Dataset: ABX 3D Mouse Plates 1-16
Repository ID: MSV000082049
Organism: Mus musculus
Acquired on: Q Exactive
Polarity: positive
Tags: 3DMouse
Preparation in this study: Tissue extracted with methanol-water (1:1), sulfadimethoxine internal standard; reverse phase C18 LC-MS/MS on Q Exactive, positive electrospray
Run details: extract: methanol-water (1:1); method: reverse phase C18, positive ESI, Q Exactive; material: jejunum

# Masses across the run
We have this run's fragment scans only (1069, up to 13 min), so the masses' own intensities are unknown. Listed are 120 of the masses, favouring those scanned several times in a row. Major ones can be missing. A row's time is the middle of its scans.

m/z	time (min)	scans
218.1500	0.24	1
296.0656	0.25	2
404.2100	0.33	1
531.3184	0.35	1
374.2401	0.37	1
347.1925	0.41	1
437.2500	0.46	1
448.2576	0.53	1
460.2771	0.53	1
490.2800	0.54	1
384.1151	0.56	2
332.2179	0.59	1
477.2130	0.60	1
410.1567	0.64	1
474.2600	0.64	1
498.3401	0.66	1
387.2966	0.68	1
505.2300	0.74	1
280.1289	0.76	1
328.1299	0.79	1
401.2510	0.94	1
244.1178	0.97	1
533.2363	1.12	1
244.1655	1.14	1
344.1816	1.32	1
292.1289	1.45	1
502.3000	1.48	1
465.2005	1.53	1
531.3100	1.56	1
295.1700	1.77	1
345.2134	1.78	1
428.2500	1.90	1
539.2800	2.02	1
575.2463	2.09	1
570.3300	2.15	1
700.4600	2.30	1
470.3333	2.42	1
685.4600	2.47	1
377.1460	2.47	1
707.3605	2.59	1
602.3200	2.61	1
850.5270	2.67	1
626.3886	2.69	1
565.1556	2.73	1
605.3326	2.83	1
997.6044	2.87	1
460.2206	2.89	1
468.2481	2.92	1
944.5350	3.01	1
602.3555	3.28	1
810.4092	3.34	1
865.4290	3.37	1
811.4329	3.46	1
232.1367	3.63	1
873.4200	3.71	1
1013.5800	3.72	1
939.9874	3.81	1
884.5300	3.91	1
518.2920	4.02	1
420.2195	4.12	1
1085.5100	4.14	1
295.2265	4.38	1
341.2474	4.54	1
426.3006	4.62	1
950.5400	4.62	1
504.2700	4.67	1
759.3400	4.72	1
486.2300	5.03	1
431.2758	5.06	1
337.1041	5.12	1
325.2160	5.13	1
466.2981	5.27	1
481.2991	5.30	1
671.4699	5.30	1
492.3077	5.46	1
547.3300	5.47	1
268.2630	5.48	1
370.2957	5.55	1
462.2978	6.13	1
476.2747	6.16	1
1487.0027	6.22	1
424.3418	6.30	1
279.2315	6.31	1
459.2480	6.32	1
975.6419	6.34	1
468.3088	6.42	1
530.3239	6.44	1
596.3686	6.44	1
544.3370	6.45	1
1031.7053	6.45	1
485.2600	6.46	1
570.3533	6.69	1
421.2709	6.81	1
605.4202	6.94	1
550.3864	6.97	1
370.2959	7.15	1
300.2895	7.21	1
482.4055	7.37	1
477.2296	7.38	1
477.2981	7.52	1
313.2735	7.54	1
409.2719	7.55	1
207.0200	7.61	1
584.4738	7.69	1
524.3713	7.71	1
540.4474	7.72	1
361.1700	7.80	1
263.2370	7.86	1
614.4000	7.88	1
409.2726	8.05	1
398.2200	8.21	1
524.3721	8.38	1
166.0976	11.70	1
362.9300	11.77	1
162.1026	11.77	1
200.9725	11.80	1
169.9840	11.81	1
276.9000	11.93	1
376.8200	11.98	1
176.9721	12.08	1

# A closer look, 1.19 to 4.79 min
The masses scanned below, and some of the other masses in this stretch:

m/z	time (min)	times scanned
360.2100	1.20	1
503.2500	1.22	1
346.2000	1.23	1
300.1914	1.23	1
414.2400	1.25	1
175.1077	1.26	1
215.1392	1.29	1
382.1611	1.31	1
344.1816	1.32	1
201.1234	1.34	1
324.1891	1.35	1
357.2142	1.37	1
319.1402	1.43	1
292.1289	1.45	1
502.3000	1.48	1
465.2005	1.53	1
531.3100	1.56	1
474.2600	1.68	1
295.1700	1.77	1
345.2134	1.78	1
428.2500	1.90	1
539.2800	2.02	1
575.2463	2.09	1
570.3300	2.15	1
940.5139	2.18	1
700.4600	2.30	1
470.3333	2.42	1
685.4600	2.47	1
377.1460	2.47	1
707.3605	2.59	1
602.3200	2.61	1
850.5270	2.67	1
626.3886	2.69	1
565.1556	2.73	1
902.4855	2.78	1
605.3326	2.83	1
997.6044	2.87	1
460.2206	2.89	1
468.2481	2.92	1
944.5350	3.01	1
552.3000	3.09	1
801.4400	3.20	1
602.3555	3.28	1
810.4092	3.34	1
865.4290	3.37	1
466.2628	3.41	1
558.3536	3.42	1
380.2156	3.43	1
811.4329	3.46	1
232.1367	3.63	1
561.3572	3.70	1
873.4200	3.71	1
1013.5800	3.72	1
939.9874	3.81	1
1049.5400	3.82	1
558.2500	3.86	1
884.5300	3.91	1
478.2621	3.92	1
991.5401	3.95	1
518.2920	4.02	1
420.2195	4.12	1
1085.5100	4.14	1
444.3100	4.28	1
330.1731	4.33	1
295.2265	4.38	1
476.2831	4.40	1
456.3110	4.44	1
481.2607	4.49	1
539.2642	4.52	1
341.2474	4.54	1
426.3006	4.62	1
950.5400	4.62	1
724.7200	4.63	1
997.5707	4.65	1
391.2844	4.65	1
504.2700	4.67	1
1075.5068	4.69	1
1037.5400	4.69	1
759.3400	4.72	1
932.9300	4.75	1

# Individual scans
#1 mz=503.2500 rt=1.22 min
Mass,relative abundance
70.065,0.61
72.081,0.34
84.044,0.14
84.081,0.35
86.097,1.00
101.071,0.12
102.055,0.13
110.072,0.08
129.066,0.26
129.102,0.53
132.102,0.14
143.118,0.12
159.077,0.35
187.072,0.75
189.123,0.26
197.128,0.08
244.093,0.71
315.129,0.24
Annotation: Ranked ion formulas (unconfirmed): C25H35N4O7+, score 0.17. Fragments with one fitting formula: 159.077 C6H11N2O3+, 143.118 C7H15N2O+, 132.102 C6H14NO2+, 129.066 C5H9N2O2+, 110.072 C5H8N3+, 102.055 C4H8NO2+, 101.071 C4H9N2O+, 86.097 C5H12N+, 84.081 C5H10N+, 84.044 C4H6NO+, 72.081 C4H10N+, 70.065 C4H8N+. Often a marker: 86.097 (leucine or isoleucine immonium), 84.081 (lysine or pipecolate immonium), 70.065 (proline immonium); isomers are possible.

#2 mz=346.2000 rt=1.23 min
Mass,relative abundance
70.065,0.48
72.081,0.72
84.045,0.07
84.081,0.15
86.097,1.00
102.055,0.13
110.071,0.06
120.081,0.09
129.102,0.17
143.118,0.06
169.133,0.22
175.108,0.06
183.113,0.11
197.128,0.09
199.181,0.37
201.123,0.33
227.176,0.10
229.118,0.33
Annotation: Fragments with one fitting formula: 143.118 C7H15N2O+, 120.081 C8H10N+, 110.071 C5H8N3+, 102.055 C4H8NO2+, 86.097 C5H12N+, 84.081 C5H10N+, 84.045 C4H6NO+, 72.081 C4H10N+, 70.065 C4H8N+. Often a marker: 86.097 (leucine or isoleucine immonium), 84.081 (lysine or pipecolate immonium), 70.065 (proline immonium); isomers are possible.

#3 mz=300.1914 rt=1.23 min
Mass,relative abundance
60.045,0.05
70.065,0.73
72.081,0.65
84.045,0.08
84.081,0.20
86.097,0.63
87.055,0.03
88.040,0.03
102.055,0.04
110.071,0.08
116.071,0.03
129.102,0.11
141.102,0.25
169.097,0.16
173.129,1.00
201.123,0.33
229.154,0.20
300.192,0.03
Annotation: Ion formula C14H26N3O4+; adduct and structure open. Another ion of the same compound would help confirm this. Estimated probability 0.95.
Assigned peaks:
m/z 300.192 C14H26N3O4+ precursor
m/z 229.154 C11H21N2O3+ (loss of C3H5NO)
m/z 201.123 C9H17N2O3+ (loss of C5H9NO)
m/z 173.129 C8H17N2O2+ (loss of C6H9NO2)
m/z 169.097 C8H13N2O2+ (loss of C6H13NO2)
m/z 141.102 C7H13N2O+ (loss of C7H13NO3)
m/z 110.071 C5H8N3+ (loss of C9H18O4)
m/z 86.097 C5H12N+
m/z 84.081 C5H10N+
m/z 84.045 C4H6NO+
m/z 72.081 C4H10N+
m/z 70.065 C4H8N+
m/z 60.045 C2H6NO+

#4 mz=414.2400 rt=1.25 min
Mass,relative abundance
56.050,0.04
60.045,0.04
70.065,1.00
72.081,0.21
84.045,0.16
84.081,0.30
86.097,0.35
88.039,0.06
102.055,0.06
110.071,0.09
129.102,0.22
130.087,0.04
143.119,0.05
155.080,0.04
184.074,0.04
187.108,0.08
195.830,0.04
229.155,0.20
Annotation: Ranked ion formulas (unconfirmed): C23H32N3O4+, score 0.09. Fragments with one fitting formula: 143.119 C7H15N2O+, 110.071 C5H8N3+, 102.055 C4H8NO2+, 88.039 C3H6NO2+, 86.097 C5H12N+, 84.081 C5H10N+, 84.045 C4H6NO+, 72.081 C4H10N+, 70.065 C4H8N+. Often a marker: 84.081 (lysine or pipecolate immonium), 84.045 (glutamate or glutamine fragment), 70.065 (proline immonium); isomers are possible.

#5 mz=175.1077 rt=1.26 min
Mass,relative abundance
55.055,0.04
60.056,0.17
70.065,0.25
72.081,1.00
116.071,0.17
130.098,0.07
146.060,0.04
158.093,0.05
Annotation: C7H15N2O3+; most likely C7H14N2O3 as [M+H]+. No structure assigned. Estimated probability 0.98. Class: Carboxylic acids and derivatives.
Ranked candidates for C7H14N2O3 [M+H]+:
val-gly, CC(C)C(N)C(=O)NCC(=O)O (0.27)
Gly-Val, CC(C)C(NC(=O)CN)C(=O)O (0.14)
none of these (0.59)
Assigned peaks:
m/z 116.071 C5H10NO2+ (loss of C2H5NO)
m/z 72.081 C4H10N+ (loss of C3H5NO3)
m/z 70.065 C4H8N+ (loss of C3H7NO3)

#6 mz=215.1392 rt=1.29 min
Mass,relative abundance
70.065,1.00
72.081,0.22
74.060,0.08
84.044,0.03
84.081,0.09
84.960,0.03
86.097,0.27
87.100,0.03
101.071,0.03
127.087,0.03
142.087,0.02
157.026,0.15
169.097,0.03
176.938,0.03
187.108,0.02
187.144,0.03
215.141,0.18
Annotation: C10H19N2O3+; most likely C10H18N2O3 as [M+H]+. No structure assigned. Estimated probability 0.96.
Ranked candidates for C10H18N2O3 [M+H]+:
H-Pro-Val-OH, CC(C)C(NC(=O)C1CCCN1)C(=O)O (0.50)
none of these (0.50)
Assigned peaks:
m/z 215.141 C10H19N2O3+ precursor
m/z 86.097 C5H12N+ (loss of C5H7NO3)
m/z 84.081 C5H10N+ (loss of C5H9NO3)
m/z 74.060 C3H8NO+ (loss of C7H11NO2)
m/z 72.081 C4H10N+ (loss of C6H9NO3)
m/z 70.065 C4H8N+ (loss of C6H11NO3)

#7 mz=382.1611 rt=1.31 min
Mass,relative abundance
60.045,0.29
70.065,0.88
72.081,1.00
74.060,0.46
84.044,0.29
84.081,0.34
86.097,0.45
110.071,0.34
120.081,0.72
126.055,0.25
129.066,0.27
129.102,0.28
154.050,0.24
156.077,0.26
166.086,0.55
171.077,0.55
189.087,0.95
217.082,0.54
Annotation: C17H24N3O7+; most likely C17H23N3O7 as [M+H]+. No structure assigned. Estimated probability 0.98.
Ranked candidates for C17H23N3O7 [M+H]+:
Asp-Thr-Phe, CC(O)C(NC(=O)C(N)CC(=O)O)C(=O)NC(Cc1ccccc1)C(=O)O (0.09)
Ser-Glu-Phe, NC(CO)C(=O)NC(CCC(=O)O)C(=O)NC(Cc1ccccc1)C(=O)O (0.07)
Glu-Ser-Phe, NC(CCC(=O)O)C(=O)NC(CO)C(=O)NC(Cc1ccccc1)C(=O)O (0.04)
none of these (0.80)
Assigned peaks:
m/z 217.082 C8H13N2O5+ (loss of C9H11NO2)
m/z 189.087 C7H13N2O4+ (loss of C10H11NO3)
m/z 171.077 C7H11N2O3+
m/z 166.086 C9H12NO2+
m/z 156.077 C6H10N3O2+
m/z 154.050 C7H8NO3+
m/z 129.066 C5H9N2O2+
m/z 126.055 C6H8NO2+
m/z 120.081 C8H10N+
m/z 110.071 C5H8N3+
m/z 86.097 C5H12N+
m/z 84.081 C5H10N+
m/z 84.044 C4H6NO+
m/z 74.060 C3H8NO+
m/z 72.081 C4H10N+
m/z 70.065 C4H8N+
m/z 60.045 C2H6NO+

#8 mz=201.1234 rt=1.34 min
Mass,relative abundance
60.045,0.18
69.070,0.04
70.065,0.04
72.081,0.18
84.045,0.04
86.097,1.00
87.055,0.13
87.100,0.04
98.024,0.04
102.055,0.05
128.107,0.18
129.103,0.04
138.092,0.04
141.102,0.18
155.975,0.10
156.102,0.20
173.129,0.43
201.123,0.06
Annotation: Ion formula C9H17N2O3+; adduct and structure open. Estimated probability 1.00.
Assigned peaks:
m/z 201.123 C9H17N2O3+ precursor
m/z 173.129 C8H17N2O2+ (loss of CO)
m/z 156.102 C8H14NO2+ (loss of CH3NO)
m/z 141.102 C7H13N2O+ (loss of C2H4O2)
m/z 138.092 C8H12NO+ (loss of CH5NO2)
m/z 128.107 C7H14NO+ (loss of C2H3NO2)
m/z 102.055 C4H8NO2+ (loss of C5H9NO)
m/z 98.024 C4H4NO2+ (loss of C5H13NO)
m/z 87.055 C3H7N2O+ (loss of C6H10O2)
m/z 86.097 C5H12N+ (loss of C4H5NO3)
m/z 72.081 C4H10N+ (loss of C5H7NO3)
m/z 70.065 C4H8N+ (loss of C5H9NO3)
m/z 60.045 C2H6NO+ (loss of C7H11NO2)

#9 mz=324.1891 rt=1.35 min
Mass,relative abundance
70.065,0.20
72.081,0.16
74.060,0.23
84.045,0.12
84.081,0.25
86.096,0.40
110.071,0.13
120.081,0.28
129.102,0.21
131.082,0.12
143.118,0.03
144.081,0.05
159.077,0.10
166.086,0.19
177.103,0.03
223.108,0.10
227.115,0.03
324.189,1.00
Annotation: C14H27N3NaO4+; most likely C14H27N3O4 as [M+Na]+. No structure assigned. Another ion of the same compound would help confirm this. Estimated probability 0.91.
Assigned peaks:
m/z 324.189 C14H27N3NaO4+ precursor
m/z 223.108 C11H15N2O3+
m/z 177.103 C10H13N2O+
m/z 166.086 C9H12NO2+
m/z 159.077 C6H11N2O3+ (loss of C8H16NNaO)
m/z 144.081 C10H10N+
m/z 143.118 C7H15N2O+ (loss of C7H12NNaO3)
m/z 131.082 C5H11N2O2+ (loss of C9H16NNaO2)
m/z 120.081 C8H10N+
m/z 110.071 C5H8N3+
m/z 86.096 C5H12N+
m/z 84.081 C5H10N+
m/z 84.045 C4H6NO+
m/z 74.060 C3H8NO+
m/z 72.081 C4H10N+
m/z 70.065 C4H8N+

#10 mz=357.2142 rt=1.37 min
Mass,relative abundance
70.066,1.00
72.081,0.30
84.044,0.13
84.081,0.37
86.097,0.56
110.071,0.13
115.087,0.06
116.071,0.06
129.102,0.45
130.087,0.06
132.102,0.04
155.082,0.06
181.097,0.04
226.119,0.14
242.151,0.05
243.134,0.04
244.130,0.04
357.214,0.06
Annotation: C16H29N4O5+; most likely C16H28N4O5 as [M+H]+. No structure assigned. Estimated probability 0.98.
Assigned peaks:
m/z 357.214 C16H29N4O5+ precursor
m/z 244.130 C10H18N3O4+ (loss of C6H11NO)
m/z 243.134 C11H19N2O4+ (loss of C5H10N2O)
m/z 242.151 C11H20N3O3+ (loss of C5H9NO2)
m/z 226.119 C10H16N3O3+ (loss of C6H13NO2)
m/z 181.097 C9H13N2O2+ (loss of C7H16N2O3)
m/z 155.082 C7H11N2O2+
m/z 132.102 C6H14NO2+
m/z 130.087 C6H12NO2+
m/z 116.071 C5H10NO2+
m/z 115.087 C5H11N2O+
m/z 110.071 C5H8N3+
m/z 86.097 C5H12N+
m/z 84.081 C5H10N+
m/z 84.044 C4H6NO+
m/z 72.081 C4H10N+
m/z 70.066 C4H8N+

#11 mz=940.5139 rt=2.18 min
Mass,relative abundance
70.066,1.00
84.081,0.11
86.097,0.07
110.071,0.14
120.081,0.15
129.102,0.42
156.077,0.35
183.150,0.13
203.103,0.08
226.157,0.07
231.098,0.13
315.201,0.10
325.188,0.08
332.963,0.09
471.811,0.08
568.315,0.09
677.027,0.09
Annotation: Fragments with one fitting formula: 156.077 C6H10N3O2+, 120.081 C8H10N+, 110.071 C5H8N3+, 86.097 C5H12N+, 84.081 C5H10N+, 70.066 C4H8N+. Often a marker: 70.066 (proline immonium); isomers are possible.

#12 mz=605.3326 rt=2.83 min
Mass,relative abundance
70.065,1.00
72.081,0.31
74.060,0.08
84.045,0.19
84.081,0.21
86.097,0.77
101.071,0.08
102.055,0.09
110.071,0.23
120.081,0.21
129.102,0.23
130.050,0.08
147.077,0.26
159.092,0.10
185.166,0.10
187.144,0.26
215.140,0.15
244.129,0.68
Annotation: C29H45N6O8+; most likely C29H44N6O8 as [M+H]+. No structure assigned. Estimated probability 0.94.
Assigned peaks:
m/z 244.129 C10H18N3O4+
m/z 215.140 C10H19N2O3+
m/z 187.144 C9H19N2O2+
m/z 185.166 C10H21N2O+
m/z 159.092 C10H11N2+
m/z 147.077 C5H11N2O3+
m/z 130.050 C5H8NO3+
m/z 120.081 C8H10N+
m/z 110.071 C5H8N3+
m/z 102.055 C4H8NO2+
m/z 101.071 C4H9N2O+
m/z 86.097 C5H12N+
m/z 84.081 C5H10N+
m/z 84.045 C4H6NO+
m/z 74.060 C3H8NO+
m/z 72.081 C4H10N+
m/z 70.065 C4H8N+

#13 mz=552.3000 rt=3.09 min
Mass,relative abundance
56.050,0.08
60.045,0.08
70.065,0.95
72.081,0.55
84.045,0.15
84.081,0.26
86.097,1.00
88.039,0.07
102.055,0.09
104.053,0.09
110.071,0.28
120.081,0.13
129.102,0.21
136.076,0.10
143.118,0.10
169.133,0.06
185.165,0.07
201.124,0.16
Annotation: Ion formula probably C26H42N5O8+. Another ion of the same compound would help confirm this. Estimated probability 0.56.
Assigned peaks:
m/z 201.124 C9H17N2O3+
m/z 185.165 C10H21N2O+
m/z 169.133 C9H17N2O+
m/z 143.118 C7H15N2O+
m/z 136.076 C8H10NO+
m/z 120.081 C8H10N+
m/z 110.071 C5H8N3+
m/z 102.055 C4H8NO2+
m/z 88.039 C3H6NO2+
m/z 86.097 C5H12N+
m/z 84.081 C5H10N+
m/z 84.045 C4H6NO+
m/z 72.081 C4H10N+
m/z 70.065 C4H8N+
m/z 60.045 C2H6NO+
m/z 56.050 C3H6N+

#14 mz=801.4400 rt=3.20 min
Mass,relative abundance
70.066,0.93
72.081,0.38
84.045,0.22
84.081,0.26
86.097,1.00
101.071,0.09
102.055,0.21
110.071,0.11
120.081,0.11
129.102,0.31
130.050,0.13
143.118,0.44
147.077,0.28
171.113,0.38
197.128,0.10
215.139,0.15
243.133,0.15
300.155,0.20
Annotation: Fragments with one fitting formula: 171.113 C8H15N2O2+, 147.077 C5H11N2O3+, 143.118 C7H15N2O+, 130.050 C5H8NO3+, 120.081 C8H10N+, 110.071 C5H8N3+, 102.055 C4H8NO2+, 101.071 C4H9N2O+, 86.097 C5H12N+, 84.081 C5H10N+, 84.045 C4H6NO+, 72.081 C4H10N+, 70.066 C4H8N+. Often a marker: 86.097 (leucine or isoleucine immonium), 84.081 (lysine or pipecolate immonium), 84.045 (glutamate or glutamine fragment); isomers are possible.

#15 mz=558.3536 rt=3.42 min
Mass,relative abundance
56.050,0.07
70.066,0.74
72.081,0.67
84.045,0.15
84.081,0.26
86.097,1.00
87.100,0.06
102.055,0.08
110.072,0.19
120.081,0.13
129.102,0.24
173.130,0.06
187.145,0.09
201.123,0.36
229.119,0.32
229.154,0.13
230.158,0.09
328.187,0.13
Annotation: Tentatively the lipid LPC 19:1 (C27H54NO7P, [M+Na]+). The call may need more than this one scan. Estimated probability 0.52.
Assigned peaks:
m/z 120.081 C8H10N+
m/z 102.055 C4H8NO2+
m/z 86.097 C5H12N+
m/z 84.081 C5H10N+
m/z 84.045 C4H6NO+
m/z 72.081 C4H10N+
m/z 70.066 C4H8N+
m/z 56.050 C3H6N+

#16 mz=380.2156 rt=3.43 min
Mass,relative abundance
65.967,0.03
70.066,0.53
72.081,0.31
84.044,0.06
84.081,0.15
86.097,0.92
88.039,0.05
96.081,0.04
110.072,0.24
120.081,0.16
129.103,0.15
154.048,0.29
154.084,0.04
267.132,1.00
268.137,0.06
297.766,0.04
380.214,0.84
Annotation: Fragments with one fitting formula: 120.081 C8H10N+, 110.072 C5H8N3+, 86.097 C5H12N+, 84.081 C5H10N+, 84.044 C4H6NO+, 72.081 C4H10N+, 70.066 C4H8N+. Often a marker: 120.081 (phenylalanine immonium), 110.072 (histidine immonium), 86.097 (leucine or isoleucine immonium); isomers are possible.

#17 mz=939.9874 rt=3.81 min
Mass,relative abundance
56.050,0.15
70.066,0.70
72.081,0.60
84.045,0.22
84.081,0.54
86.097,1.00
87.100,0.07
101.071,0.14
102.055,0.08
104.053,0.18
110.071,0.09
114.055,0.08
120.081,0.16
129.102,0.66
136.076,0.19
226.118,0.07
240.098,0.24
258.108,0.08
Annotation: Fragments with one fitting formula: 136.076 C8H10NO+, 120.081 C8H10N+, 114.055 C5H8NO2+, 110.071 C5H8N3+, 102.055 C4H8NO2+, 101.071 C4H9N2O+, 86.097 C5H12N+, 84.081 C5H10N+, 84.045 C4H6NO+, 72.081 C4H10N+, 70.066 C4H8N+, 56.050 C3H6N+. Often a marker: 136.076 (tyrosine immonium), 120.081 (phenylalanine immonium), 86.097 (leucine or isoleucine immonium); isomers are possible.

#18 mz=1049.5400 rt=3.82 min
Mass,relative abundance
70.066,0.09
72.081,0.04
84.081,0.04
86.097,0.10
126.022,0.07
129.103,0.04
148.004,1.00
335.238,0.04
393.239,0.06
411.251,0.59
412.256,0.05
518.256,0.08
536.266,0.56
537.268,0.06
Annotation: Ion formula C52H86N2NaO14S2+; adduct and structure open. Estimated probability 0.91.
Assigned peaks:
m/z 148.004 C2H7NNaO3S+
m/z 126.022 C2H8NO3S+
m/z 86.097 C5H12N+
m/z 84.081 C5H10N+
m/z 70.066 C4H8N+

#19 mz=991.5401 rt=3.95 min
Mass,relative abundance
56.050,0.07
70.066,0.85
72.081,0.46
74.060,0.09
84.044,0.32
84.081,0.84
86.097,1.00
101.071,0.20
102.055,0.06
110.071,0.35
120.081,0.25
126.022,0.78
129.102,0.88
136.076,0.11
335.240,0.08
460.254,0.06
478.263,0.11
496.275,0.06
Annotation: Ion formula C52H83N2O12S2+; adduct and structure open. Estimated probability 0.93. Class: Steroids and steroid derivatives. Another ion of the same compound would help confirm this.
Assigned peaks:
m/z 478.263 C26H40NO5S+
m/z 335.240 C21H35OS+
m/z 136.076 C8H10NO+
m/z 126.022 C2H8NO3S+
m/z 120.081 C8H10N+
m/z 102.055 C4H8NO2+
m/z 101.071 C4H9N2O+
m/z 86.097 C5H12N+
m/z 84.081 C5H10N+
m/z 84.044 C4H6NO+
m/z 74.060 C3H8NO+
m/z 72.081 C4H10N+
m/z 70.066 C4H8N+
m/z 56.050 C3H6N+

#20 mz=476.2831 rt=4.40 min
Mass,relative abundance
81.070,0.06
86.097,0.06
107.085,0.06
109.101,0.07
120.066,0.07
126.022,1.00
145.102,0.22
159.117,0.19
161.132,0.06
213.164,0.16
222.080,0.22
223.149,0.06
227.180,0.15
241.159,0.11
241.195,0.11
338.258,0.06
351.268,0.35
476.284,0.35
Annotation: C27H42NO4S+; most likely C27H45NO6S as [M+H-2H2O]+. No structure assigned. Estimated probability 0.91.
Ranked candidates for C27H45NO6S [M+H-2H2O]+:
CC(C1CC1C(=O)NCCS(=O)(=O)O)C1CCC2C3C(O)CC4CC(O)CCC4(C)C3CCC12C (0.18)
CC(CC(C)C1CCC2C3C(=O)CC4CC(O)CCC4(C)C3CCC12C)C(=O)NCCS(=O)(=O)O (0.06)
CC(CCCC(=O)NCCS(=O)(=O)O)C1CCC2C3C=CC4CC(O)CCC4(C)C3CC(O)C12C (in silico) (0.04)
none of these (0.72)
Assigned peaks:
m/z 476.284 C27H42NO4S+ precursor
m/z 351.268 C25H35O+ (loss of C2H7NO3S)
m/z 241.195 C18H25+
m/z 241.159 C17H21O+
m/z 227.180 C17H23+
m/z 223.149 C17H19+
m/z 222.080 C8H16NO4S+
m/z 213.164 C16H21+
m/z 161.132 C12H17+
m/z 159.117 C12H15+
m/z 145.102 C11H13+
m/z 126.022 C2H8NO3S+
m/z 120.066 C4H10NO3+
m/z 109.101 C8H13+
m/z 107.085 C8H11+
m/z 86.097 C5H12N+
m/z 81.070 C6H9+

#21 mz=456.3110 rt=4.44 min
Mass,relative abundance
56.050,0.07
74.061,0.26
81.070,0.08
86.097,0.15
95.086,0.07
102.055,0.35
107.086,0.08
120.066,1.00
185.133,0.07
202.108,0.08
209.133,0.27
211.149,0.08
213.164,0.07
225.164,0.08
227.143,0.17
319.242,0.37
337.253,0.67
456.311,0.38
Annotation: Level 3: related to the [M+H-2H2O]+ ion of Thr-DCA, CC(O)C(NC(=O)CCC(C)C1CCC2C3CCC4CC(O)CCC4(C)C3CC(O)C12C)C(=O)O, with -H2 (-2.0157 Da). (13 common, 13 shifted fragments) Ion formula C28H42NO4+. Treat the relationship as a lead only.
Assigned peaks:
m/z 456.311 C28H42NO4+ precursor
m/z 337.253 C24H33O+ (loss of C4H9NO3)
m/z 319.242 C24H31+ (loss of C4H11NO4)
m/z 227.143 C16H19O+
m/z 225.164 C17H21+
m/z 213.164 C16H21+
m/z 209.133 C16H17+
m/z 202.108 C9H16NO4+
m/z 185.133 C14H17+
m/z 120.066 C4H10NO3+
m/z 107.086 C8H11+
m/z 102.055 C4H8NO2+
m/z 95.086 C7H11+
m/z 81.070 C6H9+

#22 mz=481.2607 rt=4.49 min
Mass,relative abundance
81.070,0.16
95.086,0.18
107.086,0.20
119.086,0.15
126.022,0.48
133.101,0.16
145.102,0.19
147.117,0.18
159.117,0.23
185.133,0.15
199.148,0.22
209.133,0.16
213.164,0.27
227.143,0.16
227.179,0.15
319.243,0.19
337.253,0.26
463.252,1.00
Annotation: Ranked ion formulas (unconfirmed): C25H38N4NaO2S+, score 0.12. Fragments with one fitting formula: 159.117 C12H15+, 147.117 C11H15+, 145.102 C11H13+, 133.101 C10H13+, 119.086 C9H11+, 107.086 C8H11+, 95.086 C7H11+, 81.070 C6H9+.

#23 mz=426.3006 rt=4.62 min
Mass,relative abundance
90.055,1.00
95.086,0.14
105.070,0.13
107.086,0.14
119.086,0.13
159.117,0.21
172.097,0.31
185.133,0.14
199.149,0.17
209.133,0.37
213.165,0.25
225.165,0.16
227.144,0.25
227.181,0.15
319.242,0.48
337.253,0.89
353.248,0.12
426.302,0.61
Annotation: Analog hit: Alanine conjugated chenodeoxycholic acid | CC(NC(=O)CCC(C)C1CCC2C3C(O)CC4CC(O)CCC4(C)C3CCC12C)C(=O)O | [M+H-2H2O]+ | delta -2.0157 | -H2. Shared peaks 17, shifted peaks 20. Ion formula C27H40NO3+. The link is tentative.
Assigned peaks:
m/z 426.302 C27H40NO3+ precursor
m/z 337.253 C24H33O+ (loss of C3H7NO2)
m/z 319.242 C24H31+ (loss of C3H9NO3)
m/z 227.181 C17H23+ (loss of C10H17NO3)
m/z 227.144 C16H19O+ (loss of C11H21NO2)
m/z 225.165 C17H21+
m/z 213.165 C16H21+
m/z 209.133 C16H17+
m/z 199.149 C15H19+
m/z 185.133 C14H17+
m/z 172.097 C8H14NO3+
m/z 159.117 C12H15+
m/z 119.086 C9H11+
m/z 107.086 C8H11+
m/z 105.070 C8H9+
m/z 95.086 C7H11+
m/z 90.055 C3H8NO2+

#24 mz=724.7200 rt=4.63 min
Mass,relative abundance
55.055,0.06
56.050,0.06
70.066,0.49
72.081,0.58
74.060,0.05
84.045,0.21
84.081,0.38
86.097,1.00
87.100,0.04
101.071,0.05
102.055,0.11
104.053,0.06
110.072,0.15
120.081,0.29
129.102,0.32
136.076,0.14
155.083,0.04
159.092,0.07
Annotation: Ranked ion formulas (unconfirmed): C46H94NO4+, score 0.36. Fragments with one fitting formula: 159.092 C10H11N2+, 136.076 C8H10NO+, 120.081 C8H10N+, 110.072 C5H8N3+, 102.055 C4H8NO2+, 101.071 C4H9N2O+, 86.097 C5H12N+, 84.081 C5H10N+, 84.045 C4H6NO+, 74.060 C3H8NO+, 72.081 C4H10N+, 70.066 C4H8N+, 56.050 C3H6N+, 55.055 C4H7+. Often a marker: 120.081 (phenylalanine immonium), 86.097 (leucine or isoleucine immonium), 84.081 (lysine or pipecolate immonium); isomers are possible.

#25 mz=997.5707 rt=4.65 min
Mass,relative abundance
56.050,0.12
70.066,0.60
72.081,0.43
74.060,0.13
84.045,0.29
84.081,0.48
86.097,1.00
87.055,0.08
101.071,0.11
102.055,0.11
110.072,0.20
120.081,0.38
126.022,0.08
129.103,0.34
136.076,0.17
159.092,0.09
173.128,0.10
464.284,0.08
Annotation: Fragments with one fitting formula: 159.092 C10H11N2+, 136.076 C8H10NO+, 120.081 C8H10N+, 110.072 C5H8N3+, 102.055 C4H8NO2+, 101.071 C4H9N2O+, 87.055 C3H7N2O+, 86.097 C5H12N+, 84.081 C5H10N+, 84.045 C4H6NO+, 74.060 C3H8NO+, 72.081 C4H10N+, 70.066 C4H8N+, 56.050 C3H6N+. Often a marker: 136.076 (tyrosine immonium), 120.081 (phenylalanine immonium), 110.072 (histidine immonium); isomers are possible.

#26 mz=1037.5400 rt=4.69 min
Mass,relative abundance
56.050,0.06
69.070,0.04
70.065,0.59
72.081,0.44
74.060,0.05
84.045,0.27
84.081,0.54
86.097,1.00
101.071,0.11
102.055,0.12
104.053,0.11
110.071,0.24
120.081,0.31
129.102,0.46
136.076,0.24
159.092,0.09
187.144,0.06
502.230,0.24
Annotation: Fragments with one fitting formula: 159.092 C10H11N2+, 120.081 C8H10N+, 110.071 C5H8N3+, 102.055 C4H8NO2+, 101.071 C4H9N2O+, 86.097 C5H12N+, 84.081 C5H10N+, 84.045 C4H6NO+, 72.081 C4H10N+, 70.065 C4H8N+, 56.050 C3H6N+. Often a marker: 120.081 (phenylalanine immonium), 110.071 (histidine immonium), 86.097 (leucine or isoleucine immonium); isomers are possible.

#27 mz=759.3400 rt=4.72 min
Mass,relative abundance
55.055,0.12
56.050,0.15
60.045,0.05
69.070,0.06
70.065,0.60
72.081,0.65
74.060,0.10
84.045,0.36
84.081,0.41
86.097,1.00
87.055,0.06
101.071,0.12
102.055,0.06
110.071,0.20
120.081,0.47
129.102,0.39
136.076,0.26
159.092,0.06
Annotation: Fragments with one fitting formula: 159.092 C10H11N2+, 136.076 C8H10NO+, 120.081 C8H10N+, 110.071 C5H8N3+, 102.055 C4H8NO2+, 101.071 C4H9N2O+, 87.055 C3H7N2O+, 86.097 C5H12N+, 84.081 C5H10N+, 84.045 C4H6NO+, 74.060 C3H8NO+, 72.081 C4H10N+, 70.065 C4H8N+, 69.070 C5H9+, 60.045 C2H6NO+, 56.050 C3H6N+, 55.055 C4H7+. Often a marker: 136.076 (tyrosine immonium), 120.081 (phenylalanine immonium), 110.071 (histidine immonium); isomers are possible.

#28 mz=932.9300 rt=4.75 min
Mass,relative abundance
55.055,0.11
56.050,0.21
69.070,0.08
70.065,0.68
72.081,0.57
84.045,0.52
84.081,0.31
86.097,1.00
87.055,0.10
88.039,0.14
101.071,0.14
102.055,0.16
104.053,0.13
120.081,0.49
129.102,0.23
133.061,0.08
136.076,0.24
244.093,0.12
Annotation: Fragments with one fitting formula: 136.076 C8H10NO+, 120.081 C8H10N+, 102.055 C4H8NO2+, 101.071 C4H9N2O+, 88.039 C3H6NO2+, 87.055 C3H7N2O+, 86.097 C5H12N+, 84.081 C5H10N+, 84.045 C4H6NO+, 72.081 C4H10N+, 70.065 C4H8N+, 69.070 C5H9+, 56.050 C3H6N+, 55.055 C4H7+. Often a marker: 136.076 (tyrosine immonium), 120.081 (phenylalanine immonium), 86.097 (leucine or isoleucine immonium); isomers are possible.

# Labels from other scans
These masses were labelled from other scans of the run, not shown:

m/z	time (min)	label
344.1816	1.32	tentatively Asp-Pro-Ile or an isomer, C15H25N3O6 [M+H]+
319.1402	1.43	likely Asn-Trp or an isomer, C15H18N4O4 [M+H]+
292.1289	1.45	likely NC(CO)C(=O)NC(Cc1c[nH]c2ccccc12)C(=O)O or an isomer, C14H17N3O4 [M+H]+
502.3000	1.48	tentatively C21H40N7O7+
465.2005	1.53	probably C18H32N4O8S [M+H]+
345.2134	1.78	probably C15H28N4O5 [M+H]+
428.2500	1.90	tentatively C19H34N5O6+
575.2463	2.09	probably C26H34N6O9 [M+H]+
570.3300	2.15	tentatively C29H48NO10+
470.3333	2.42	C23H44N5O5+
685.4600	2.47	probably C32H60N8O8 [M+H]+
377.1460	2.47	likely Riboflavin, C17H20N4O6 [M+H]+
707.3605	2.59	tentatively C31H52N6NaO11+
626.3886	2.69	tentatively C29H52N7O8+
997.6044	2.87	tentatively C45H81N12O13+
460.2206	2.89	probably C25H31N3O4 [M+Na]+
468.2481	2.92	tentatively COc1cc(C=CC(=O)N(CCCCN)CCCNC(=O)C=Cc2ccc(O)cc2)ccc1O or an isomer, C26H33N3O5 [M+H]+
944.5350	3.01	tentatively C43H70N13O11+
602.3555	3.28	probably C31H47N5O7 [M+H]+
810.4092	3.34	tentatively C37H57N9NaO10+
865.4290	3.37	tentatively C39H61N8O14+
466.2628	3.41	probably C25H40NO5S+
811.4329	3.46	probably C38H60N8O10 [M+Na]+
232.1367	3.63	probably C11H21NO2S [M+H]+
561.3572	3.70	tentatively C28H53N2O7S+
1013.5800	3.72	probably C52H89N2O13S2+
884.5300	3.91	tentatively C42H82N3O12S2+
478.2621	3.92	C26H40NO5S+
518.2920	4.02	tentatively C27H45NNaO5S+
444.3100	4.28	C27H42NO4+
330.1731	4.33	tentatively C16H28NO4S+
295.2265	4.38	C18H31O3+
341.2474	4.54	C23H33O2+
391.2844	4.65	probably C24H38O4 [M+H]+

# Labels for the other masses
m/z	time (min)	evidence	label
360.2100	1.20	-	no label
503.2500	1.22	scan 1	no label
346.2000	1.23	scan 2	no label
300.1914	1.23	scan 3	probably C14H26N3O4+
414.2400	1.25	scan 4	no label
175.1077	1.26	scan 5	probably C7H14N2O3 [M+H]+
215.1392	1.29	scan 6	probably C10H18N2O3 [M+H]+
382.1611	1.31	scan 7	probably C17H23N3O7 [M+H]+
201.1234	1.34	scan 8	C9H17N2O3+
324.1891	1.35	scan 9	probably C14H27N3O4 [M+Na]+
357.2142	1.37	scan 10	probably C16H28N4O5 [M+H]+
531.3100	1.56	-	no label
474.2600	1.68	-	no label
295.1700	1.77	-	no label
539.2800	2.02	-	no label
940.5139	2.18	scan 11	no label
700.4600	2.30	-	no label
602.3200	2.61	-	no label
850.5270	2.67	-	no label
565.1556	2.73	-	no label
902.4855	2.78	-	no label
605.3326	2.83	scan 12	probably C29H44N6O8 [M+H]+
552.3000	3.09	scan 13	tentatively C26H42N5O8+
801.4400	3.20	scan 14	no label
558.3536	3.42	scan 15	tentatively LPC 19:1, C27H54NO7P [M+Na]+
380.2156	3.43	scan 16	no label
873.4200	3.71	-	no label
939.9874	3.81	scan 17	no label
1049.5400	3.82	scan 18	C52H86N2NaO14S2+
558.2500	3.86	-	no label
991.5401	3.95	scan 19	probably C52H83N2O12S2+
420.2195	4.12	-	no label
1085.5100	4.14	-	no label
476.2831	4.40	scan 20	probably C27H45NO6S [M+H-2H2O]+
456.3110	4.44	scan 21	C28H42NO4+
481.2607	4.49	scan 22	no label
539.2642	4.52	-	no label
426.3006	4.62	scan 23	C27H40NO3+
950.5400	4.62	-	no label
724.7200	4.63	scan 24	no label
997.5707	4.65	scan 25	no label
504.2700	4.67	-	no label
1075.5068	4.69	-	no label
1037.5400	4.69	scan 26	no label
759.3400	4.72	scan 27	no label
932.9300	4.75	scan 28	no label